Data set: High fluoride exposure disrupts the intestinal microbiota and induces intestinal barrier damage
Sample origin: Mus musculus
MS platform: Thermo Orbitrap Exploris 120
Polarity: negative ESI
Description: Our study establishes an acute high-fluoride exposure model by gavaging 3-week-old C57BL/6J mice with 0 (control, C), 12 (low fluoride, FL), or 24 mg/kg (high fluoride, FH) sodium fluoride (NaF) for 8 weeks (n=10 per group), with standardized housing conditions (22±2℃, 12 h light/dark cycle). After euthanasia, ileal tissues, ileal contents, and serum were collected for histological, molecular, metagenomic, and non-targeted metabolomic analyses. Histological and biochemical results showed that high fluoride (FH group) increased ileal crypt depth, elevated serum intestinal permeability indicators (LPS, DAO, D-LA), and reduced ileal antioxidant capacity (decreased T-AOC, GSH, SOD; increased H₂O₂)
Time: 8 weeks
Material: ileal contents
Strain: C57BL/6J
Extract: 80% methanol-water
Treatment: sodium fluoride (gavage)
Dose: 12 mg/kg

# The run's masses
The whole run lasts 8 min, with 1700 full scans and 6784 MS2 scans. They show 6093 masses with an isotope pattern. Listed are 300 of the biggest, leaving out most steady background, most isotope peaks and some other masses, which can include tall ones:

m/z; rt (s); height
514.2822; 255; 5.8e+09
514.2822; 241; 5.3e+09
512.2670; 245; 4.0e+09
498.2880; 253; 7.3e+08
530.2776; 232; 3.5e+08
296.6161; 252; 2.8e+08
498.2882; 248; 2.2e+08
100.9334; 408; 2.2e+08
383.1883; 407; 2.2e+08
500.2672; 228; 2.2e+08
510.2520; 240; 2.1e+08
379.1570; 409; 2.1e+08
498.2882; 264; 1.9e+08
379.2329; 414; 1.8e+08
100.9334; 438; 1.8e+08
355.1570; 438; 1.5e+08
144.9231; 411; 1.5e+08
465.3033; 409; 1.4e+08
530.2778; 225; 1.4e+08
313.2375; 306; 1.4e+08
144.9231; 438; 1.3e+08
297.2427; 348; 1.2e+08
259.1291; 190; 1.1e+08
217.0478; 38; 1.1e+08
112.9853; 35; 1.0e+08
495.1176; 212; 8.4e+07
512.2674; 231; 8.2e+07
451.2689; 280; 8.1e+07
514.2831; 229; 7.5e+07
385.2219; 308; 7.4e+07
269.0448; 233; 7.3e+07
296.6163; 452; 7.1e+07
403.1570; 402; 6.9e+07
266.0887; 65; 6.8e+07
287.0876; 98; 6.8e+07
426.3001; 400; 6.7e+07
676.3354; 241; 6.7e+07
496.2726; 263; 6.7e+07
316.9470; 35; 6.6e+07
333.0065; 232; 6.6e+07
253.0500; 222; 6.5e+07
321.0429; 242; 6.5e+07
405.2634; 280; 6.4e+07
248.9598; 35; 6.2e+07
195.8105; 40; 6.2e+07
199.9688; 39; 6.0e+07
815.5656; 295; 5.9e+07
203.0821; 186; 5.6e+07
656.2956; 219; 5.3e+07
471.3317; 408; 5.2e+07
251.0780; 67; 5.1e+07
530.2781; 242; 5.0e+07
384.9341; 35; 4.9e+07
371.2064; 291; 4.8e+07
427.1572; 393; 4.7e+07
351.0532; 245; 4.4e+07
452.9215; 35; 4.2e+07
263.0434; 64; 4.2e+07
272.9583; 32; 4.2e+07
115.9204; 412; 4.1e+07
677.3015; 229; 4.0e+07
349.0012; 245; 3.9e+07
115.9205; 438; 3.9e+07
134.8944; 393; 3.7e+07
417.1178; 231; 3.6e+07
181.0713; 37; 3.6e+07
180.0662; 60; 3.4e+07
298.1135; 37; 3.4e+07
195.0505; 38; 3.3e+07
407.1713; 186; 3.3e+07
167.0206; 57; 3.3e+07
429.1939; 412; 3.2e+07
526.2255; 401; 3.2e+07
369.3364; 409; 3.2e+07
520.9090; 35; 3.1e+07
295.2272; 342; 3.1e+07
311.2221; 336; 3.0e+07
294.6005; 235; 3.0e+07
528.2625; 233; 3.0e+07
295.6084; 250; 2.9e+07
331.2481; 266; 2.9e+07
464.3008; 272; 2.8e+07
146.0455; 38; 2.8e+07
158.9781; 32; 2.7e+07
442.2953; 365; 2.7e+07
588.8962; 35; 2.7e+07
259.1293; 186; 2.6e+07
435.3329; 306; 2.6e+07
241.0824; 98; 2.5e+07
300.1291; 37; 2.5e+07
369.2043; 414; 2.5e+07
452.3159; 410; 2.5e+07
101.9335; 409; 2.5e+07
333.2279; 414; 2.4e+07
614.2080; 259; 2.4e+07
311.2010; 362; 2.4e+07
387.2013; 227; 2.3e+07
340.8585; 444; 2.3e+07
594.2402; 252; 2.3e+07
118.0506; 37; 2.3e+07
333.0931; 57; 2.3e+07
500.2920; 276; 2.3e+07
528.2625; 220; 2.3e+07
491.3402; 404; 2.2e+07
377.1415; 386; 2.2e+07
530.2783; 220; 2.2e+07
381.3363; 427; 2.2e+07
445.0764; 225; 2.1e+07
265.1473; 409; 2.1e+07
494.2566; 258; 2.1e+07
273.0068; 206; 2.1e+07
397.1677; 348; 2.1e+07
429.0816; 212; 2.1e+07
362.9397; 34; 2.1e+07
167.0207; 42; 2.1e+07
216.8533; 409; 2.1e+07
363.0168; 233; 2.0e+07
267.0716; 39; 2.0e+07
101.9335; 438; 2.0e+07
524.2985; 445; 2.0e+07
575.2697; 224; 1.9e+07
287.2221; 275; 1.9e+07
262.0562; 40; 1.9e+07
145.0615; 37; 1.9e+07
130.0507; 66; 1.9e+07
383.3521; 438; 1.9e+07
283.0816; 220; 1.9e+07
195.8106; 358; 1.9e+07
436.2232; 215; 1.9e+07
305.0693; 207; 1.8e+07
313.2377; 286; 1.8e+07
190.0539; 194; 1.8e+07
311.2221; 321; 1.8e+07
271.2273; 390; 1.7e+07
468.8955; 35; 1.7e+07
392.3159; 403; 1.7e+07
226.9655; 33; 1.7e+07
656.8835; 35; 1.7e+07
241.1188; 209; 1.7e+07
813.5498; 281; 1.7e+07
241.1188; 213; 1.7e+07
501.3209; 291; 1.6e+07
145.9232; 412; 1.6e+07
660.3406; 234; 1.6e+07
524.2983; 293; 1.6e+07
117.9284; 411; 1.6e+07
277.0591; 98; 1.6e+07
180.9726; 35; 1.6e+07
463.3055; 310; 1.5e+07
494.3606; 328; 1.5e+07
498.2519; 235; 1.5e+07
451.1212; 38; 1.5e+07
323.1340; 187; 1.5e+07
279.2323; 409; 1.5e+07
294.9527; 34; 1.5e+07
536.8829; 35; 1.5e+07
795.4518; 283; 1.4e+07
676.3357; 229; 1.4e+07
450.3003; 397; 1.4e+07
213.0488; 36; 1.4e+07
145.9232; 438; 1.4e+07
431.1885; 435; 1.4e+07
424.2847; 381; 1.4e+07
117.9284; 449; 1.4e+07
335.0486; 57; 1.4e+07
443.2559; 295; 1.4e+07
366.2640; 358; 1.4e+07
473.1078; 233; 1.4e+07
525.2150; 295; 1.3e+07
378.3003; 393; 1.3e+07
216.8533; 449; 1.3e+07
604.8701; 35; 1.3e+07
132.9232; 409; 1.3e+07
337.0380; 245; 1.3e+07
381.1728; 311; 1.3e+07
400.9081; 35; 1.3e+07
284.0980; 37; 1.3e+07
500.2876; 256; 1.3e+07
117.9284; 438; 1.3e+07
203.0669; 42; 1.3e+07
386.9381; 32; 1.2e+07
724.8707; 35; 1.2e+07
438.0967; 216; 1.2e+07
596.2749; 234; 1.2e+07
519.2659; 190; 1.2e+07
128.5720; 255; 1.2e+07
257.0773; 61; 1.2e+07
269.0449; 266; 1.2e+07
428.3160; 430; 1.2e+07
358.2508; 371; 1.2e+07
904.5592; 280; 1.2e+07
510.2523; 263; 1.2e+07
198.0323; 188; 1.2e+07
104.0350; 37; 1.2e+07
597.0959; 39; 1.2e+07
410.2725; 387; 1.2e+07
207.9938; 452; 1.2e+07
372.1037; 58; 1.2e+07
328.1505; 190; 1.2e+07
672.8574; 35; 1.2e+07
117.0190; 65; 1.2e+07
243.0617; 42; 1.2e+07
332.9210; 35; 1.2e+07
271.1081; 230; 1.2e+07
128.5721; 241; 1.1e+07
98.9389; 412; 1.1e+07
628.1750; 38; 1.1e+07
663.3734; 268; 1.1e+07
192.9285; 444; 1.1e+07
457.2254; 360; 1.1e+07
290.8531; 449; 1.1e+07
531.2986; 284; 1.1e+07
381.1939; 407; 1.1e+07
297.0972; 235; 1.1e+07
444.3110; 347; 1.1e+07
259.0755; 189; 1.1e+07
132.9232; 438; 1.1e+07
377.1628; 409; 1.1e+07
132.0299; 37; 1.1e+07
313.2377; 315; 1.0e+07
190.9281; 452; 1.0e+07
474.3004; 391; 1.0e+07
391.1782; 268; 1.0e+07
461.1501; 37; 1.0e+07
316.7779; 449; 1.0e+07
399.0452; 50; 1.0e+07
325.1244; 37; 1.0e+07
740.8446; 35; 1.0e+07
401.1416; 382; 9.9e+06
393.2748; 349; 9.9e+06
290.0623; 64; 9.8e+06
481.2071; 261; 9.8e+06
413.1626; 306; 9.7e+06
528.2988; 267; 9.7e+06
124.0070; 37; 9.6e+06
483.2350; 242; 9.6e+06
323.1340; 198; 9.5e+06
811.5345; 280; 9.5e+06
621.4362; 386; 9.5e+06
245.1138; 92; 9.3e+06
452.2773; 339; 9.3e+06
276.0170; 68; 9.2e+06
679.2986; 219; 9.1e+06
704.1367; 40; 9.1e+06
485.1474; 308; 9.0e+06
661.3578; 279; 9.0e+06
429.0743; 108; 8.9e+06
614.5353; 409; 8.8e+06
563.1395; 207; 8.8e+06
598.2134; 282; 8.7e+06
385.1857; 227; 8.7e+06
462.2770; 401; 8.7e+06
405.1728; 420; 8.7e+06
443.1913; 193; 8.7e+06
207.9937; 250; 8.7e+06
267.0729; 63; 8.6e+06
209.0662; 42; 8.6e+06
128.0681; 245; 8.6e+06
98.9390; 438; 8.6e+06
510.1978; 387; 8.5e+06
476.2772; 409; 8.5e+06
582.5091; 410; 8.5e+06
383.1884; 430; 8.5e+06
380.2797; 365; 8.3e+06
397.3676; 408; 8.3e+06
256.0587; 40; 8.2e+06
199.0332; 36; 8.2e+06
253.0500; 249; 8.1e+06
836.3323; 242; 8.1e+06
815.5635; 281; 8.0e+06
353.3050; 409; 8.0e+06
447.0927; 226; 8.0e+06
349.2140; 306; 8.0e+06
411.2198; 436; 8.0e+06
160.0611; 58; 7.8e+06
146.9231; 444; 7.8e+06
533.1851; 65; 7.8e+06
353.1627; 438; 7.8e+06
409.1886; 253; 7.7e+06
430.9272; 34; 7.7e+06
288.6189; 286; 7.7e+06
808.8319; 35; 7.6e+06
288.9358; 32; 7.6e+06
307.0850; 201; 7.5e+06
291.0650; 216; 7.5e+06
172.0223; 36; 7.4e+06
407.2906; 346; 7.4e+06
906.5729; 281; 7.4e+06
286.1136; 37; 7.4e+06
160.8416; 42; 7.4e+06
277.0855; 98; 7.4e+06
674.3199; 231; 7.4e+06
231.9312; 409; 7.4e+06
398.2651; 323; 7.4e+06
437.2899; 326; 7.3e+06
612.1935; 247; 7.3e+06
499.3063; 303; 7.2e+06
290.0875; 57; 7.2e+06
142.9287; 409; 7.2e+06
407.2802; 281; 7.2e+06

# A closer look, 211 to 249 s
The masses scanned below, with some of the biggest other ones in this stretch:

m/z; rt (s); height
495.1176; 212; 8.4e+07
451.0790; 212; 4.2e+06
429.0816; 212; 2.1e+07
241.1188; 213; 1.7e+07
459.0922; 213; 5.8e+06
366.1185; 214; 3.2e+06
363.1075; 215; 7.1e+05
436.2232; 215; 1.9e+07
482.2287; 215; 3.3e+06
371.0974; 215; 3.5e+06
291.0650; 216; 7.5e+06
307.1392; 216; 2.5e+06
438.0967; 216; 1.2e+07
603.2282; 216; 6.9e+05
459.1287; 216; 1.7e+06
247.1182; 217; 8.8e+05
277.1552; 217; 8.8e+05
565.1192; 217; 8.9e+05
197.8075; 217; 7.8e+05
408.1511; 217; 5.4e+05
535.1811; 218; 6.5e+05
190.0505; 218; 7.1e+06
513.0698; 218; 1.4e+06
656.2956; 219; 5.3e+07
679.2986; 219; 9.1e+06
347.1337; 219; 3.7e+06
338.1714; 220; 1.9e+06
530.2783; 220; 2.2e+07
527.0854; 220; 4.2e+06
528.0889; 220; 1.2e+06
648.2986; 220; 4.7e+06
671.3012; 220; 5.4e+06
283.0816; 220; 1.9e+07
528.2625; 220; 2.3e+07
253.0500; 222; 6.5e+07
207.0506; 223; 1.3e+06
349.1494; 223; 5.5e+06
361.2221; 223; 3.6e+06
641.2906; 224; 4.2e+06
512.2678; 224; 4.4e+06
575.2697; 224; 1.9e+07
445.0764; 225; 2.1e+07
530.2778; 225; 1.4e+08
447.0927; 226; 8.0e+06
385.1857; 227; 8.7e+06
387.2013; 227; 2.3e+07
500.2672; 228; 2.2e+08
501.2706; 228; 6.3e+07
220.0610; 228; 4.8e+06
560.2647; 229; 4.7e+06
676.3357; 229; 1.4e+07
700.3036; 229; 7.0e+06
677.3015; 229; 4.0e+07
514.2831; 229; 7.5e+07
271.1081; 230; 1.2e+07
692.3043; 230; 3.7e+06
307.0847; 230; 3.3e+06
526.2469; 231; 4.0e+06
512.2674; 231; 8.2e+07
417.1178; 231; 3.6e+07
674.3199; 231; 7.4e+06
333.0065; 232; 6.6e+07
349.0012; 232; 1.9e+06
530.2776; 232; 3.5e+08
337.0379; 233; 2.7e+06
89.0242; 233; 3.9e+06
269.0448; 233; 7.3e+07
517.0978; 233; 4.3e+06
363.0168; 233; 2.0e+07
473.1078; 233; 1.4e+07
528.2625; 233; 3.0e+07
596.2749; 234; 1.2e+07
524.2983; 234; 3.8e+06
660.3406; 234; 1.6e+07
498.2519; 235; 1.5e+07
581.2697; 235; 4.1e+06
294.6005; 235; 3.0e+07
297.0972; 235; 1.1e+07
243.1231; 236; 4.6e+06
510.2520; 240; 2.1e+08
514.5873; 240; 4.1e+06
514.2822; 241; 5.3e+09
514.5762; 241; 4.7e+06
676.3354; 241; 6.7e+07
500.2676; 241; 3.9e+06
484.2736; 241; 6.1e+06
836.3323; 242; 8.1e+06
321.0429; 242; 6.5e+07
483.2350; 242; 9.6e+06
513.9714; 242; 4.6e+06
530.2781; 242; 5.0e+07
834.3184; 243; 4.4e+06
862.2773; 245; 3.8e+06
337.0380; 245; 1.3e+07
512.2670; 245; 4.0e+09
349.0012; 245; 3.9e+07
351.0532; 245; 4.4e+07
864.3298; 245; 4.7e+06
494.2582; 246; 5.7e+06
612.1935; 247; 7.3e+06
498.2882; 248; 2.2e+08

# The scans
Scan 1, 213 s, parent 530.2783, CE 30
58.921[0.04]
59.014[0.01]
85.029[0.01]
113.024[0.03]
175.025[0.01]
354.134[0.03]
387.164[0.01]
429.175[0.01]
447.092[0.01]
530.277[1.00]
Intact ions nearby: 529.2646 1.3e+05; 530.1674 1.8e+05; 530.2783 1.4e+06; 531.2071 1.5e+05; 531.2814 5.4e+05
No confident formula. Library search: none.

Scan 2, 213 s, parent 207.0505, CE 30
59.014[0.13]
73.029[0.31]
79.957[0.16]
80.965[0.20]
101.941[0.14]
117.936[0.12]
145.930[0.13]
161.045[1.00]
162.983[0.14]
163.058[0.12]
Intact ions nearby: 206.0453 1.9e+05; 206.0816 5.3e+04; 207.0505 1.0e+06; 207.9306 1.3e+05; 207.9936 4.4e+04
The ion is C7H11O7-. A better scan would help confirm this.
Peaks: 161.045 = C6H9O5- (CH2O2 lost); 73.029 = C3H5O2-; 59.014 = C2H3O2-

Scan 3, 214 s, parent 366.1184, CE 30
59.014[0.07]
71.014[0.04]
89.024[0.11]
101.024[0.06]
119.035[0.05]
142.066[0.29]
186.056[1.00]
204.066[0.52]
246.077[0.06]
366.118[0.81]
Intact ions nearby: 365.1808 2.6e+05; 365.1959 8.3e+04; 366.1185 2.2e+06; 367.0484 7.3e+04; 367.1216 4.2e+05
C17H20NO8-; most likely C17H21NO8 as [M-H]-. No structure assigned. Likely class: Indoles and derivatives.
Peaks: 366.118 = precursor; 246.077 = C13H12NO4-; 204.066 = C11H10NO3-; 186.056 = C11H8NO2-; 142.066 = C10H8N-; 119.035 = C4H7O4-; 101.024 = C4H5O3-; 89.024 = C3H5O3-; 59.014 = C2H3O2-
Possible structures for C17H21NO8 [M-H]- (probability): O=C(O)C(Cc1c[nH]c2ccccc12)OC1OC(CO)C(O)C(O)C1O (in silico) 22%; O=C(OC1OC(CO)C(O)C(O)C1O)C(O)Cc1cc2ccccc2[nH]1 5%; none of these 73%

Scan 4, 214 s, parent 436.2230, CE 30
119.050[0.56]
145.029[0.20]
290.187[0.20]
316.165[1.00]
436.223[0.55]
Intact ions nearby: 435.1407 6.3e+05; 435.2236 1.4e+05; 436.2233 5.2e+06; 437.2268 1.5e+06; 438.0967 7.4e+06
[M-H]- of C25H31N3O4. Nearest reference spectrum Dicoumaroyl Spermidine, O=C(C=Cc1ccc(O)cc1)NCCCCNCCCNC(=O)C=Cc1ccc(O)cc1; the fit is partial, so an isomer is as likely. Belongs to Benzenoids / Benzene and substituted derivatives.
Peaks: 436.223 = precursor; 316.165 = C17H22N3O3-; 290.187 = C16H24N3O2-; 145.029 = C9H5O2-; 119.050 = C8H7O-

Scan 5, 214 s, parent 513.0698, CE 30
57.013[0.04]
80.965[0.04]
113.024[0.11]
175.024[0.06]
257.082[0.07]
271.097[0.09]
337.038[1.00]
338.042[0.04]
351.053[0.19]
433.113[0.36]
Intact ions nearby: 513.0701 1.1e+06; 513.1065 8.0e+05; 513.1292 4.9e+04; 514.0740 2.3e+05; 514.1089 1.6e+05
C21H21O13S-; most likely C21H22O13S as [M-H]-. No structure assigned.
Peaks: 433.113 = C21H21O10- (SO3 lost); 351.053 = C16H15O7S-; 337.038 = C15H13O7S-; 271.097 = C16H15O4-; 257.082 = C15H13O4-; 175.024 = C6H7O6-; 113.024 = C5H5O3-

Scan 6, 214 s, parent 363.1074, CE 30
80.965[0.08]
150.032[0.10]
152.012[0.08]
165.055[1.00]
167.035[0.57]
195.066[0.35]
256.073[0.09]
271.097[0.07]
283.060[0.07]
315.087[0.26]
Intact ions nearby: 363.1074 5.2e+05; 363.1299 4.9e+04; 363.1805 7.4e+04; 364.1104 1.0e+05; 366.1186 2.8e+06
The ion is C18H19O8-. Likely class: Benzene and substituted derivatives.
Peaks: 315.087 = C17H15O6- (CH4O2 lost); 283.060 = C16H11O5-; 271.097 = C16H15O4- (C2H4O4 lost); 195.066 = C10H11O4-; 167.035 = C8H7O4-; 165.055 = C9H9O3-

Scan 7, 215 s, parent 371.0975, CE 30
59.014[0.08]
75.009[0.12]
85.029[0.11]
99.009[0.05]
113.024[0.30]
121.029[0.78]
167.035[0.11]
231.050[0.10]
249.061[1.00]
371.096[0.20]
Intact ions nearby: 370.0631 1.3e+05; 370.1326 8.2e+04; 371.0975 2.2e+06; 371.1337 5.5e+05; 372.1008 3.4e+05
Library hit: 6-(3-benzoyloxy-2-hydroxypropoxy)-3,4,5-trihydroxyoxane-2-carboxylic acid; C16H20O10; [M-H]-; O=C(OCC(O)COC1OC(C(=O)O)C(O)C(O)C1O)c1ccccc1. Isomers are not excluded.
Peaks: 371.096 = precursor; 249.061 = C9H13O8-; 231.050 = C9H11O7-; 121.029 = C7H5O2-; 113.024 = C5H5O3-; 99.009 = C4H3O3-; 85.029 = C4H5O2-; 75.009 = C2H3O3-; 59.014 = C2H3O2-

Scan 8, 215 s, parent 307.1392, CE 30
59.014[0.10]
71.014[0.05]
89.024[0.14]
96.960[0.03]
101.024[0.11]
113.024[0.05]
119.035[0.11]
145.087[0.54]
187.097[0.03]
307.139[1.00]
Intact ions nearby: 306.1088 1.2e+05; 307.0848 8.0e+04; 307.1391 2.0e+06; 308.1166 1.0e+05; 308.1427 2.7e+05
The ion is C13H23O8-.
Peaks: 307.139 = precursor; 187.097 = C9H15O4-; 145.087 = C7H13O3-; 119.035 = C4H7O4-; 113.024 = C5H5O3-; 101.024 = C4H5O3-; 89.024 = C3H5O3-; 71.014 = C3H3O2-; 59.014 = C2H3O2-

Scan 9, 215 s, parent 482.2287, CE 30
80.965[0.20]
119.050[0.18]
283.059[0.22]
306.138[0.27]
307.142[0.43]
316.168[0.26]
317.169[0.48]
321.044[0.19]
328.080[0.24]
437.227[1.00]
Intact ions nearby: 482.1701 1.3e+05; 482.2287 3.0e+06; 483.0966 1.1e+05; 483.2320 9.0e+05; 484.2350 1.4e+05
Comes out with scan 4, and the two masses fit one molecule, C25H31N3O4, as [M-H]- there and [M+HCOO]- here. The ion is then C26H32N3O6-.

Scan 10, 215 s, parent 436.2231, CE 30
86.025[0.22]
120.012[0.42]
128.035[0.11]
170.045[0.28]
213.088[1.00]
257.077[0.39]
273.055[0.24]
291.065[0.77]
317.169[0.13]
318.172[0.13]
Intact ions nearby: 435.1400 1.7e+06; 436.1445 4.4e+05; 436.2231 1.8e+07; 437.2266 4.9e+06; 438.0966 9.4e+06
[M-H]- of C25H31N3O4; a weak lead is Dicoumaroyl Spermidine, O=C(C=Cc1ccc(O)cc1)NCCCCNCCCNC(=O)C=Cc1ccc(O)cc1 or something close to it. This ion alone may not settle the call.
Peaks: 291.065 = C18H11O4-; 213.088 = C9H13N2O4-; 170.045 = C7H8NO4-; 128.035 = C5H6NO3-; 86.025 = C3H4NO2-

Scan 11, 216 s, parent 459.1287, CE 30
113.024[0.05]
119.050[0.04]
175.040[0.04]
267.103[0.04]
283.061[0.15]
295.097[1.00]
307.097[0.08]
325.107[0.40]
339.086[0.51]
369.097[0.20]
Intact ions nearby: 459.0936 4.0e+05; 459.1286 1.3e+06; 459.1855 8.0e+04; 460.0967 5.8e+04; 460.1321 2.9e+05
C23H23O10-; most likely C23H24O10 as [M-H]-. No structure assigned.
Peaks: 369.097 = C20H17O7- (C3H6O3 lost); 339.086 = C19H15O6-; 325.107 = C19H17O5-; 307.097 = C19H15O4-; 295.097 = C18H15O4-; 283.061 = C16H11O5-; 175.040 = C10H7O3-; 113.024 = C5H5O3-

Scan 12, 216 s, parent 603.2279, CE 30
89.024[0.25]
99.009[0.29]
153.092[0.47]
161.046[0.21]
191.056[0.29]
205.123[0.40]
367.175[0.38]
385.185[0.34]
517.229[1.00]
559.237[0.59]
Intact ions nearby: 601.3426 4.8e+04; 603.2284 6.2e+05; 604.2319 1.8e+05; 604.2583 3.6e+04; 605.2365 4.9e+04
C27H39O15-; most likely C27H40O15 as [M-H]-. No structure assigned. Likely class: Fatty Acyls.
Peaks: 559.237 = C26H39O13- (CO2 lost); 517.229 = C24H37O12- (C3H2O3 lost); 385.185 = C19H29O8-; 367.175 = C19H27O7-; 205.123 = C13H17O2-; 191.056 = C7H11O6-; 161.046 = C6H9O5-; 153.092 = C9H13O2-; 99.009 = C4H3O3-; 89.024 = C3H5O3-
Possible structures for C27H40O15 [M-H]- (probability): CC1=CC(=O)CC(C)(C)C1(O)C=CC(C)OC1OC(COC(=O)CC(=O)O)C(O)C(O)C1OC1OCC(O)(CO)C1O (in silico) 11%; none of these 89%

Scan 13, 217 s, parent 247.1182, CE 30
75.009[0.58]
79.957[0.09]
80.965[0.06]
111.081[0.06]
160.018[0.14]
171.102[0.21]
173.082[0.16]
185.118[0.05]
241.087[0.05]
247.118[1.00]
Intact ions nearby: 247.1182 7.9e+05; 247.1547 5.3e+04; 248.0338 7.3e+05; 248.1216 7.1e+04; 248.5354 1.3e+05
Level 3: C11H20O6 | [M-H]- | O=C(O)CCCCCCCC(O)C(O)C(=O)O or isomer Shorthand FA 11:1;O4. Compound class: Organic acids and derivatives / Hydroxy acids and derivatives.
Peaks: 247.118 = precursor; 185.118 = C10H17O3- (CH2O3 lost); 171.102 = C9H15O3- (C2H4O3 lost); 75.009 = C2H3O3-

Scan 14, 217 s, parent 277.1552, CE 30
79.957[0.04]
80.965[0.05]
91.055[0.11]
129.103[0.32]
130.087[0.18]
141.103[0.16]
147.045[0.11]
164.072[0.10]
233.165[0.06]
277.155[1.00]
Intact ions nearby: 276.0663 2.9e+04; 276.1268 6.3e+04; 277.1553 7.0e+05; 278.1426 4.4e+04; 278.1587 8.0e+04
C15H21N2O3-; most likely C15H22N2O3 as [M-H]-. No structure assigned. Likely class: Carboxylic acids and derivatives. A better scan would help confirm this.
Peaks: 277.155 = precursor; 233.165 = C14H21N2O- (CO2 lost); 164.072 = C9H10NO2-; 147.045 = C9H7O2-; 141.103 = C7H13N2O-; 130.087 = C6H12NO2-; 129.103 = C6H13N2O-; 91.055 = C7H7-
Possible structures for C15H22N2O3 [M-H]- (probability): H-Leu-Phe-OH, CC(C)CC(N)C(=O)NC(Cc1ccccc1)C(=O)O 8%; H-Ile-Phe, CCC(C)C(N)C(=O)NC(Cc1ccccc1)C(=O)O 4%; none of these 88%

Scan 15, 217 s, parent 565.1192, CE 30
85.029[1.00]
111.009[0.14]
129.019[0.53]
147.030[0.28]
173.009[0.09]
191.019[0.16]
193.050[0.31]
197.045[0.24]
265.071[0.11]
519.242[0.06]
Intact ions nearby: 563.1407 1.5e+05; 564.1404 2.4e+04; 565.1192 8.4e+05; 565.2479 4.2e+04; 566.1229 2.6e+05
C25H25O15-; most likely C25H26O15 as [M-H]-. No structure assigned. Likely class: Organooxygen compounds.
Peaks: 265.071 = C13H13O6-; 197.045 = C9H9O5-; 193.050 = C10H9O4-; 191.019 = C6H7O7-; 173.009 = C6H5O6-; 147.030 = C5H7O5-; 129.019 = C5H5O4-; 111.009 = C5H3O3-; 85.029 = C4H5O2-
Possible structures for C25H26O15 [M-H]- (probability): COc1cc(C=CC(=O)OC(C(=O)O)C(O)C(O)C(OC(=O)c2cc(OC)c(O)c(OC)c2)C(=O)O)ccc1O (in silico) 9%; COc1cc(C=CC(=O)OC(C(O)C(=O)O)C(O)C(OC(=O)c2cc(OC)c(O)c(OC)c2)C(=O)O)ccc1O (in silico) 4%; COc1cc(C=CC(=O)OC(C(OC(=O)c2cc(OC)c(O)c(OC)c2)C(=O)O)C(O)C(O)C(=O)O)ccc1O (in silico) 3%; none of these 84%

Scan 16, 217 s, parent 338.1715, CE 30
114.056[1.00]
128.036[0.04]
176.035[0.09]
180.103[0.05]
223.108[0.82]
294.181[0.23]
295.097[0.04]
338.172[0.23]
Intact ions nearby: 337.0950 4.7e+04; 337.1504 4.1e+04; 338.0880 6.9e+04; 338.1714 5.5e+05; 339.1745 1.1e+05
The ion is C16H24N3O5-. Likely class: Polypeptides.
Peaks: 338.172 = precursor; 294.181 = C15H24N3O3- (CO2 lost); 223.108 = C11H15N2O3-; 180.103 = C10H14NO2-; 176.035 = C9H6NO3-; 114.056 = C5H8NO2-

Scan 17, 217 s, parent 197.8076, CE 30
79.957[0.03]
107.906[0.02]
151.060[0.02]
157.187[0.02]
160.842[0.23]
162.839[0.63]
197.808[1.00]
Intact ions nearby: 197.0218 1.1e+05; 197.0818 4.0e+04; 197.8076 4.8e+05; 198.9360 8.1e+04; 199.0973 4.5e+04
Reads as inorganic or metal-containing ion. A better scan would help confirm this.

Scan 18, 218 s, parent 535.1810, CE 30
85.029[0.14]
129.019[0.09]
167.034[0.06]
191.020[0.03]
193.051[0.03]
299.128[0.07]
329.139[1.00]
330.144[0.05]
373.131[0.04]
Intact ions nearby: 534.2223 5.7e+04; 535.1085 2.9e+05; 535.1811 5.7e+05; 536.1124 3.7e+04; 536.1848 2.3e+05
C26H31O12-; most likely C26H32O12 as [M-H]-. No structure assigned.
Peaks: 329.139 = C19H21O5-; 299.128 = C18H19O4-; 167.034 = C8H7O4-; 129.019 = C5H5O4-; 85.029 = C4H5O2-

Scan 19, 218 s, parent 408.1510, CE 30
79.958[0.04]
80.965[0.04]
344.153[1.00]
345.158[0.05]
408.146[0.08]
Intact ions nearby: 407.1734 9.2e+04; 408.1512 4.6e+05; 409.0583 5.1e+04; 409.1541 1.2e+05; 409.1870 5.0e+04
Tentative formulas, best first: C17H30NO6S2- 0.19. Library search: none.

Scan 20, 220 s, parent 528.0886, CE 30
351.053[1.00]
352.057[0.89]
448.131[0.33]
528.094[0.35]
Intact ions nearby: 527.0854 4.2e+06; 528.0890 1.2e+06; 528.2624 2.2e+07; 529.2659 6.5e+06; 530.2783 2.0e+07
The ion is C22H23O13S-. The selected precursor is its M+1 isotope peak. The spectrum may be mixed.

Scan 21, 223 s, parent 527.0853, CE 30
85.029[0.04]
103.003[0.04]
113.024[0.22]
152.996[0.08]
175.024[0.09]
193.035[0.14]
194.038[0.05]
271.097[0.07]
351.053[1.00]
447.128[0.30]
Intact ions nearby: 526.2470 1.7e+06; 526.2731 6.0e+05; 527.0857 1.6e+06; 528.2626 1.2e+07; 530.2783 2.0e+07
C22H23O13S-; most likely C22H24O13S as [M-H]-. No structure assigned.
Peaks: 447.128 = C22H23O10- (SO3 lost); 351.053 = C16H15O7S-; 271.097 = C16H15O4-; 193.035 = C6H9O7-; 175.024 = C6H7O6-; 113.024 = C5H5O3-; 103.003 = C3H3O4-

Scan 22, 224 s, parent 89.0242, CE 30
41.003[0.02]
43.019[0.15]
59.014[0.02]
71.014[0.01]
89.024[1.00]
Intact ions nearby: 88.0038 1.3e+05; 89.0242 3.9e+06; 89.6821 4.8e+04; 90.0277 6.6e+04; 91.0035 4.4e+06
The ion is C3H5O3-.
Peaks: 89.024 = precursor; 71.014 = C3H3O2- (H2O lost); 59.014 = C2H3O2- (CH2O lost); 43.019 = C2H3O- (CH2O2 lost); 41.003 = C2HO- (CH4O2 lost)

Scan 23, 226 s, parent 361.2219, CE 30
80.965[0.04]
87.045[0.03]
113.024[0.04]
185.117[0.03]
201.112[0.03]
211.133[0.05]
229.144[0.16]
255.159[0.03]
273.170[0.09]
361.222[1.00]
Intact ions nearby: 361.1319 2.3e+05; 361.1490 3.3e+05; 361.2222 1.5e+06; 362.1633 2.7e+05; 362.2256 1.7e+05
C18H33O7-; most likely C18H34O7 as [M-H]-. No structure assigned.
Peaks: 361.222 = precursor; 273.170 = C14H25O5- (C4H8O2 lost); 255.159 = C14H23O4-; 229.144 = C12H21O4-; 211.133 = C12H19O3-; 201.112 = C10H17O4-; 113.024 = C5H5O3-; 87.045 = C4H7O2-
Possible structures for C18H34O7 [M-H]- (probability): CCC(O)C(O)CC(O)C(O)C=CC(O)CCCCCCCC(=O)O (in silico) 7%; CCC(O)C(O)CC1OC(C(O)CCCCCCCC(=O)O)CC1O (in silico) 4%; none of these 89%

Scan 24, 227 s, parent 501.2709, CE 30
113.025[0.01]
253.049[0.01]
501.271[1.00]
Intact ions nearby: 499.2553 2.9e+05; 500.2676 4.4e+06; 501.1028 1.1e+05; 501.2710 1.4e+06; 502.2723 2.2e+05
Tentative composition C25H41O10-. This ion alone may not settle the call.
Peaks: 501.271 = precursor; 253.049 = C15H9O4-; 113.025 = C5H5O3-

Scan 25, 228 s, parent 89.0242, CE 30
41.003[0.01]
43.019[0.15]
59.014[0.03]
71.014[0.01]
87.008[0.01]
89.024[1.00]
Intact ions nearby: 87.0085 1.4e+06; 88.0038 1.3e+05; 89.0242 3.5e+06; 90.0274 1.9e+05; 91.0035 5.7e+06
The ion is C3H5O3-.
Peaks: 89.024 = precursor; 71.014 = C3H3O2- (H2O lost); 59.014 = C2H3O2- (CH2O lost); 43.019 = C2H3O- (CH2O2 lost); 41.003 = C2HO- (CH4O2 lost)

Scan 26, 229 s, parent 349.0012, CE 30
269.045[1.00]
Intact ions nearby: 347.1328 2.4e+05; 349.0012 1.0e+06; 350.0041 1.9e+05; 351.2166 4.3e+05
C15H9O8S-; most likely C15H10O8S as [M-H]-. No structure assigned.
Peaks: 269.045 = C15H9O5- (SO3 lost)

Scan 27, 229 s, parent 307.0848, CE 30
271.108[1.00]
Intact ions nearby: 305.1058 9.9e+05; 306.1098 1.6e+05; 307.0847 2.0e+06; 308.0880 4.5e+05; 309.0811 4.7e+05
The ion is C12H19O7S-. A better scan would help confirm this. Some main peaks are unassigned, so the spectrum may be mixed.

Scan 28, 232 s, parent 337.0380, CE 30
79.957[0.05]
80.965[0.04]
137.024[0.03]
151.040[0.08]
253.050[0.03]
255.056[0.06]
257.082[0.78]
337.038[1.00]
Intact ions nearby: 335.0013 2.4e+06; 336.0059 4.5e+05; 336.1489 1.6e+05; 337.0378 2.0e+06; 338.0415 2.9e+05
The ion is C15H13O7S-.
Peaks: 337.038 = precursor; 257.082 = C15H13O4- (SO3 lost); 151.040 = C8H7O3-; 80.965 = HO3S-

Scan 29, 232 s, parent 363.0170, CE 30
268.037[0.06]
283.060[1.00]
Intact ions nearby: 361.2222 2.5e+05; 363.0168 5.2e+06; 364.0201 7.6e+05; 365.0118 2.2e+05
C16H11O8S-; most likely C16H12O8S as [M-H]-. No structure assigned.
Peaks: 283.060 = C16H11O5- (SO3 lost)

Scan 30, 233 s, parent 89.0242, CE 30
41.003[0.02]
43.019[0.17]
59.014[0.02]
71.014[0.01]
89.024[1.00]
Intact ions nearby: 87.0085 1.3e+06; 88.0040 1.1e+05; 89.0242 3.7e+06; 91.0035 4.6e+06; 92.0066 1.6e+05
The ion is C3H5O3-. May be an in-source fragment.
Peaks: 89.024 = precursor; 71.014 = C3H3O2- (H2O lost); 59.014 = C2H3O2- (CH2O lost); 43.019 = C2H3O- (CH2O2 lost); 41.003 = C2HO- (CH4O2 lost)

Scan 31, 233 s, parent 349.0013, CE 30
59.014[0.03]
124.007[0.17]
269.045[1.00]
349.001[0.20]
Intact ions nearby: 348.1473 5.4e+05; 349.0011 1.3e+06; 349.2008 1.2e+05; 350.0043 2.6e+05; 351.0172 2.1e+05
C15H9O8S-; most likely C15H10O8S as [M-H]-. No structure assigned.
Peaks: 349.001 = precursor; 269.045 = C15H9O5- (SO3 lost)

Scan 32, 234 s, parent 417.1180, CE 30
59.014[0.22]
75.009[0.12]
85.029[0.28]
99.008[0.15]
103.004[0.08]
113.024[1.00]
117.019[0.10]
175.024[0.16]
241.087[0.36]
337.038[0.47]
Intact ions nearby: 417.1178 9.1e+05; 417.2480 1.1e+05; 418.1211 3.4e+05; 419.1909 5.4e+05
C21H21O9-; most likely C21H22O9 as [M-H]-. No structure assigned.
Peaks: 241.087 = C15H13O3-; 175.024 = C6H7O6-; 117.019 = C4H5O4-; 113.024 = C5H5O3-; 103.004 = C3H3O4-; 99.008 = C4H3O3-; 85.029 = C4H5O2-; 75.009 = C2H3O3-; 59.014 = C2H3O2-
Possible structures for C21H22O9 [M-H]- (probability): Equol 4'-O-glucuronide, O=C(O)C1OC(Oc2ccc(C3COc4cc(O)ccc4C3)cc2)C(O)C(O)C1O 15%; Equol 7-O-glucuronide, O=C(O)C1OC(Oc2ccc3c(c2)OCC(c2ccc(O)cc2)C3)C(O)C(O)C1O 13%; none of these 72%

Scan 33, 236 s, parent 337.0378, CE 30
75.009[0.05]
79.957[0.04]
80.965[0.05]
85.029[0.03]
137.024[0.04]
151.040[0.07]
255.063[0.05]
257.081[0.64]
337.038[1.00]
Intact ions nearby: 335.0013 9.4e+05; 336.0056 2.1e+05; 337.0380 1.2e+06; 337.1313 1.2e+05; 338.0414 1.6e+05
The ion is C15H13O7S-.
Peaks: 337.038 = precursor; 257.081 = C15H13O4- (SO3 lost); 151.040 = C8H7O3-; 137.024 = C7H5O3-; 85.029 = C4H5O2-; 80.965 = HO3S-; 75.009 = C2H3O3-

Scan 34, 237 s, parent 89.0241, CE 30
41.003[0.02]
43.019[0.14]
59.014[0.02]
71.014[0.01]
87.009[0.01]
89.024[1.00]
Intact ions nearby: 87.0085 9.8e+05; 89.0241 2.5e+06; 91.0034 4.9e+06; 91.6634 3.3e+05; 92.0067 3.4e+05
The ion is C3H5O3-. May be an in-source fragment.
Peaks: 89.024 = precursor; 71.014 = C3H3O2- (H2O lost); 59.014 = C2H3O2- (CH2O lost); 43.019 = C2H3O- (CH2O2 lost); 41.003 = C2HO- (CH4O2 lost)

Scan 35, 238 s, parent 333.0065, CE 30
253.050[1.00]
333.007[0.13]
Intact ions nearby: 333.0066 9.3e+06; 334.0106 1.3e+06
C15H9O7S-; most likely C15H10O7S as [M-H]-. No structure assigned.
Peaks: 333.007 = precursor; 253.050 = C15H9O4- (SO3 lost)
Possible structures for C15H10O7S [M-H]- (probability): Daidzein 4'-sulfate, O=c1c(-c2ccc(OS(=O)(=O)O)cc2)coc2cc(O)ccc12 10%; [3-(4-hydroxyphenyl)-4-oxochromen-7-yl] hydrogen sulfate, O=c1c(-c2ccc(O)cc2)coc2cc(OS(=O)(=O)O)ccc12 3%; none of these 87%

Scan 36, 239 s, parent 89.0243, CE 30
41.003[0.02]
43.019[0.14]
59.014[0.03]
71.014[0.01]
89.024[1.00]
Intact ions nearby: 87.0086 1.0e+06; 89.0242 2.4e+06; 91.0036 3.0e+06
The ion is C3H5O3-.
Peaks: 89.024 = precursor; 71.014 = C3H3O2- (H2O lost); 59.014 = C2H3O2- (CH2O lost); 43.019 = C2H3O- (CH2O2 lost); 41.003 = C2HO- (CH4O2 lost)

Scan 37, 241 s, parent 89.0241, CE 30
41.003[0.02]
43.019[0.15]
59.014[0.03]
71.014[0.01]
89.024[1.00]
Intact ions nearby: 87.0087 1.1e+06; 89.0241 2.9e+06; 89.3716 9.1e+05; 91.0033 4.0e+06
The ion is C3H5O3-.
Peaks: 89.024 = precursor; 71.014 = C3H3O2- (H2O lost); 59.014 = C2H3O2- (CH2O lost); 43.019 = C2H3O- (CH2O2 lost); 41.003 = C2HO- (CH4O2 lost)

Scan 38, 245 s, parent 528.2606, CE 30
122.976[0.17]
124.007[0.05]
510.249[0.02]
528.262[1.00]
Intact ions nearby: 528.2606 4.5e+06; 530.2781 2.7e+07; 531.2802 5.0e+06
Tentative composition C26H42NO8S-. Likely class: Steroids and steroid derivatives.
Peaks: 528.262 = precursor; 124.007 = C2H6NO3S-; 122.976 = C2H3O4S-

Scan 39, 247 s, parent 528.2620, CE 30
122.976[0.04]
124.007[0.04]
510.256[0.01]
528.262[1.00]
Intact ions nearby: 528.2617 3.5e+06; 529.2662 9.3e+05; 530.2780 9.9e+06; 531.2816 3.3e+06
Tentative composition C26H42NO8S-. Likely class: Steroids and steroid derivatives.
Peaks: 528.262 = precursor; 124.007 = C2H6NO3S-; 122.976 = C2H3O4S-

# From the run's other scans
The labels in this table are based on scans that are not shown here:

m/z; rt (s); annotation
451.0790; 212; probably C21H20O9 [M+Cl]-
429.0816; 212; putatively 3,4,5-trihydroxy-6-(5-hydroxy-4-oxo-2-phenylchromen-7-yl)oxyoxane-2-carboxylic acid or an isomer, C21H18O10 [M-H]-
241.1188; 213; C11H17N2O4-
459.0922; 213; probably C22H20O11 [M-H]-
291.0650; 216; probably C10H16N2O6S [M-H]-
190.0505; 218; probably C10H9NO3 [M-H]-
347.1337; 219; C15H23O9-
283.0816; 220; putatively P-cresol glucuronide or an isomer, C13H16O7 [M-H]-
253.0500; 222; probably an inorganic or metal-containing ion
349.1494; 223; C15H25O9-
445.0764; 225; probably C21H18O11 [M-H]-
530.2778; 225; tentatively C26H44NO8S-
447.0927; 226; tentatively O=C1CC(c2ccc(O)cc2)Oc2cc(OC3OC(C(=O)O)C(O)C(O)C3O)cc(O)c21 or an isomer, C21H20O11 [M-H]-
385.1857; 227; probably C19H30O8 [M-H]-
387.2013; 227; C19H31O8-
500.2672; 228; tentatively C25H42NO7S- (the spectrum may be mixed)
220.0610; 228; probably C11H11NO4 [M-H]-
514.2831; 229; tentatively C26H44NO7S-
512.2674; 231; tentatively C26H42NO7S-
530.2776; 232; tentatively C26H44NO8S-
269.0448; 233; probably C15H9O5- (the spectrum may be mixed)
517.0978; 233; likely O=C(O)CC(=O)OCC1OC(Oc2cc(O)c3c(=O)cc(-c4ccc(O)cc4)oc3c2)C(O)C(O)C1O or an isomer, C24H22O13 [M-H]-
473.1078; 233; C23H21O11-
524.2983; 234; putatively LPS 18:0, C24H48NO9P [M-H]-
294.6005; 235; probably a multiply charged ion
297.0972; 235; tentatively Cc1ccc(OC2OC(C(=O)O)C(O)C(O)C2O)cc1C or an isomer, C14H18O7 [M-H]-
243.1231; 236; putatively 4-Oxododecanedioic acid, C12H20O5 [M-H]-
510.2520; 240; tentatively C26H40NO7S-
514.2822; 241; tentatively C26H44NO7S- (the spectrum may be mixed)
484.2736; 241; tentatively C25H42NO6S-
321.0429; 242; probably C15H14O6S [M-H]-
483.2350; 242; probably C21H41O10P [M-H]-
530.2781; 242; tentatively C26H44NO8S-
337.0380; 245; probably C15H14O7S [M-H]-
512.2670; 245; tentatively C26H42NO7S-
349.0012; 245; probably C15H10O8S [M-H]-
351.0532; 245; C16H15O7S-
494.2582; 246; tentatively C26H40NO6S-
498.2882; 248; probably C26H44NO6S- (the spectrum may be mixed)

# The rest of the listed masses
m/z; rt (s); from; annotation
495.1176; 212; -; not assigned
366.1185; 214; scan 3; probably C17H21NO8 [M-H]-
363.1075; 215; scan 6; C18H19O8-
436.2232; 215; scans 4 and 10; tentatively Dicoumaroyl Spermidine or an isomer, C25H31N3O4 [M-H]-
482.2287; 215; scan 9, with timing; probably [M+HCOO]- of the molecule that gives 436.2232 (tentatively Dicoumaroyl Spermidine or an isomer)
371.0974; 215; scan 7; putatively 6-(3-benzoyloxy-2-hydroxypropoxy)-3,4,5-trihydroxyoxane-2-carboxylic acid or an isomer, C16H20O10 [M-H]-
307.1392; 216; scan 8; C13H23O8-
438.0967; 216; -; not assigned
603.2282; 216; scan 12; probably C27H40O15 [M-H]-
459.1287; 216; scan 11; probably C23H24O10 [M-H]-
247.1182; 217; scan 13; tentatively O=C(O)CCCCCCCC(O)C(O)C(=O)O or an isomer, C11H20O6 [M-H]-
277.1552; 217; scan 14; probably C15H22N2O3 [M-H]-
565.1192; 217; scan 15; probably C25H26O15 [M-H]-
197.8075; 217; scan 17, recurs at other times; probably an inorganic or metal-containing ion (perhaps background, or a peak's tail)
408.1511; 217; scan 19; not assigned
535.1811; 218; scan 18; probably C26H32O12 [M-H]-
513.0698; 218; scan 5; probably C21H22O13S [M-H]-
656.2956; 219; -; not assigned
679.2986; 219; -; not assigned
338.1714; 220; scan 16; C16H24N3O5-
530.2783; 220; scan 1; not assigned
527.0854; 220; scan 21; probably C22H24O13S [M-H]-
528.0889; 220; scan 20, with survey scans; probably an isotope peak of 527.0854
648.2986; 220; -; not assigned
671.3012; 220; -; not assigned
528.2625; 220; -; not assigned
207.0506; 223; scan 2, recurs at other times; probably C7H11O7- (perhaps background, or a peak's tail)
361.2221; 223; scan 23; probably C18H34O7 [M-H]-
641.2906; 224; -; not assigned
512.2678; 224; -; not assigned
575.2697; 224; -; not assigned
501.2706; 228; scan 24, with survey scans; probably an isotope peak of 500.2672, and not the ion that its scan alone suggests
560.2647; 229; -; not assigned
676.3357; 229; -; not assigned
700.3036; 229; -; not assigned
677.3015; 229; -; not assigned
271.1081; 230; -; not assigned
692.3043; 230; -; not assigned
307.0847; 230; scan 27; probably C12H19O7S- (the spectrum may be mixed)
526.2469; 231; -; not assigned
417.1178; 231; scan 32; probably C21H22O9 [M-H]-
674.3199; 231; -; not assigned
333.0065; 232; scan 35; probably C15H10O7S [M-H]-
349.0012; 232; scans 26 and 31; probably C15H10O8S [M-H]-
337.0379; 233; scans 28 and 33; C15H13O7S-
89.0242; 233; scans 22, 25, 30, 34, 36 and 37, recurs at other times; C3H5O3- (perhaps background, or a peak's tail)
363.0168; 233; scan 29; probably C16H12O8S [M-H]-
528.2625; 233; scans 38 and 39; tentatively C26H42NO8S-
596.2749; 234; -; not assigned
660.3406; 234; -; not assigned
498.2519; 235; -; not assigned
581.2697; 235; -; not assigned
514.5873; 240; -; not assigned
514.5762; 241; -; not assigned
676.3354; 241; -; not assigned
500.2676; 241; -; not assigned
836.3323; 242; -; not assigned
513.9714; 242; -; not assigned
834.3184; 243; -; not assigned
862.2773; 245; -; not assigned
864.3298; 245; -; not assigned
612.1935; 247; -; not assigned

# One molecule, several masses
- At 215 s, 2 masses probably come from one molecule, tentatively Dicoumaroyl Spermidine or an isomer (C25H31N3O4): 436.2232 [M-H]- and 482.2287 [M+HCOO]-.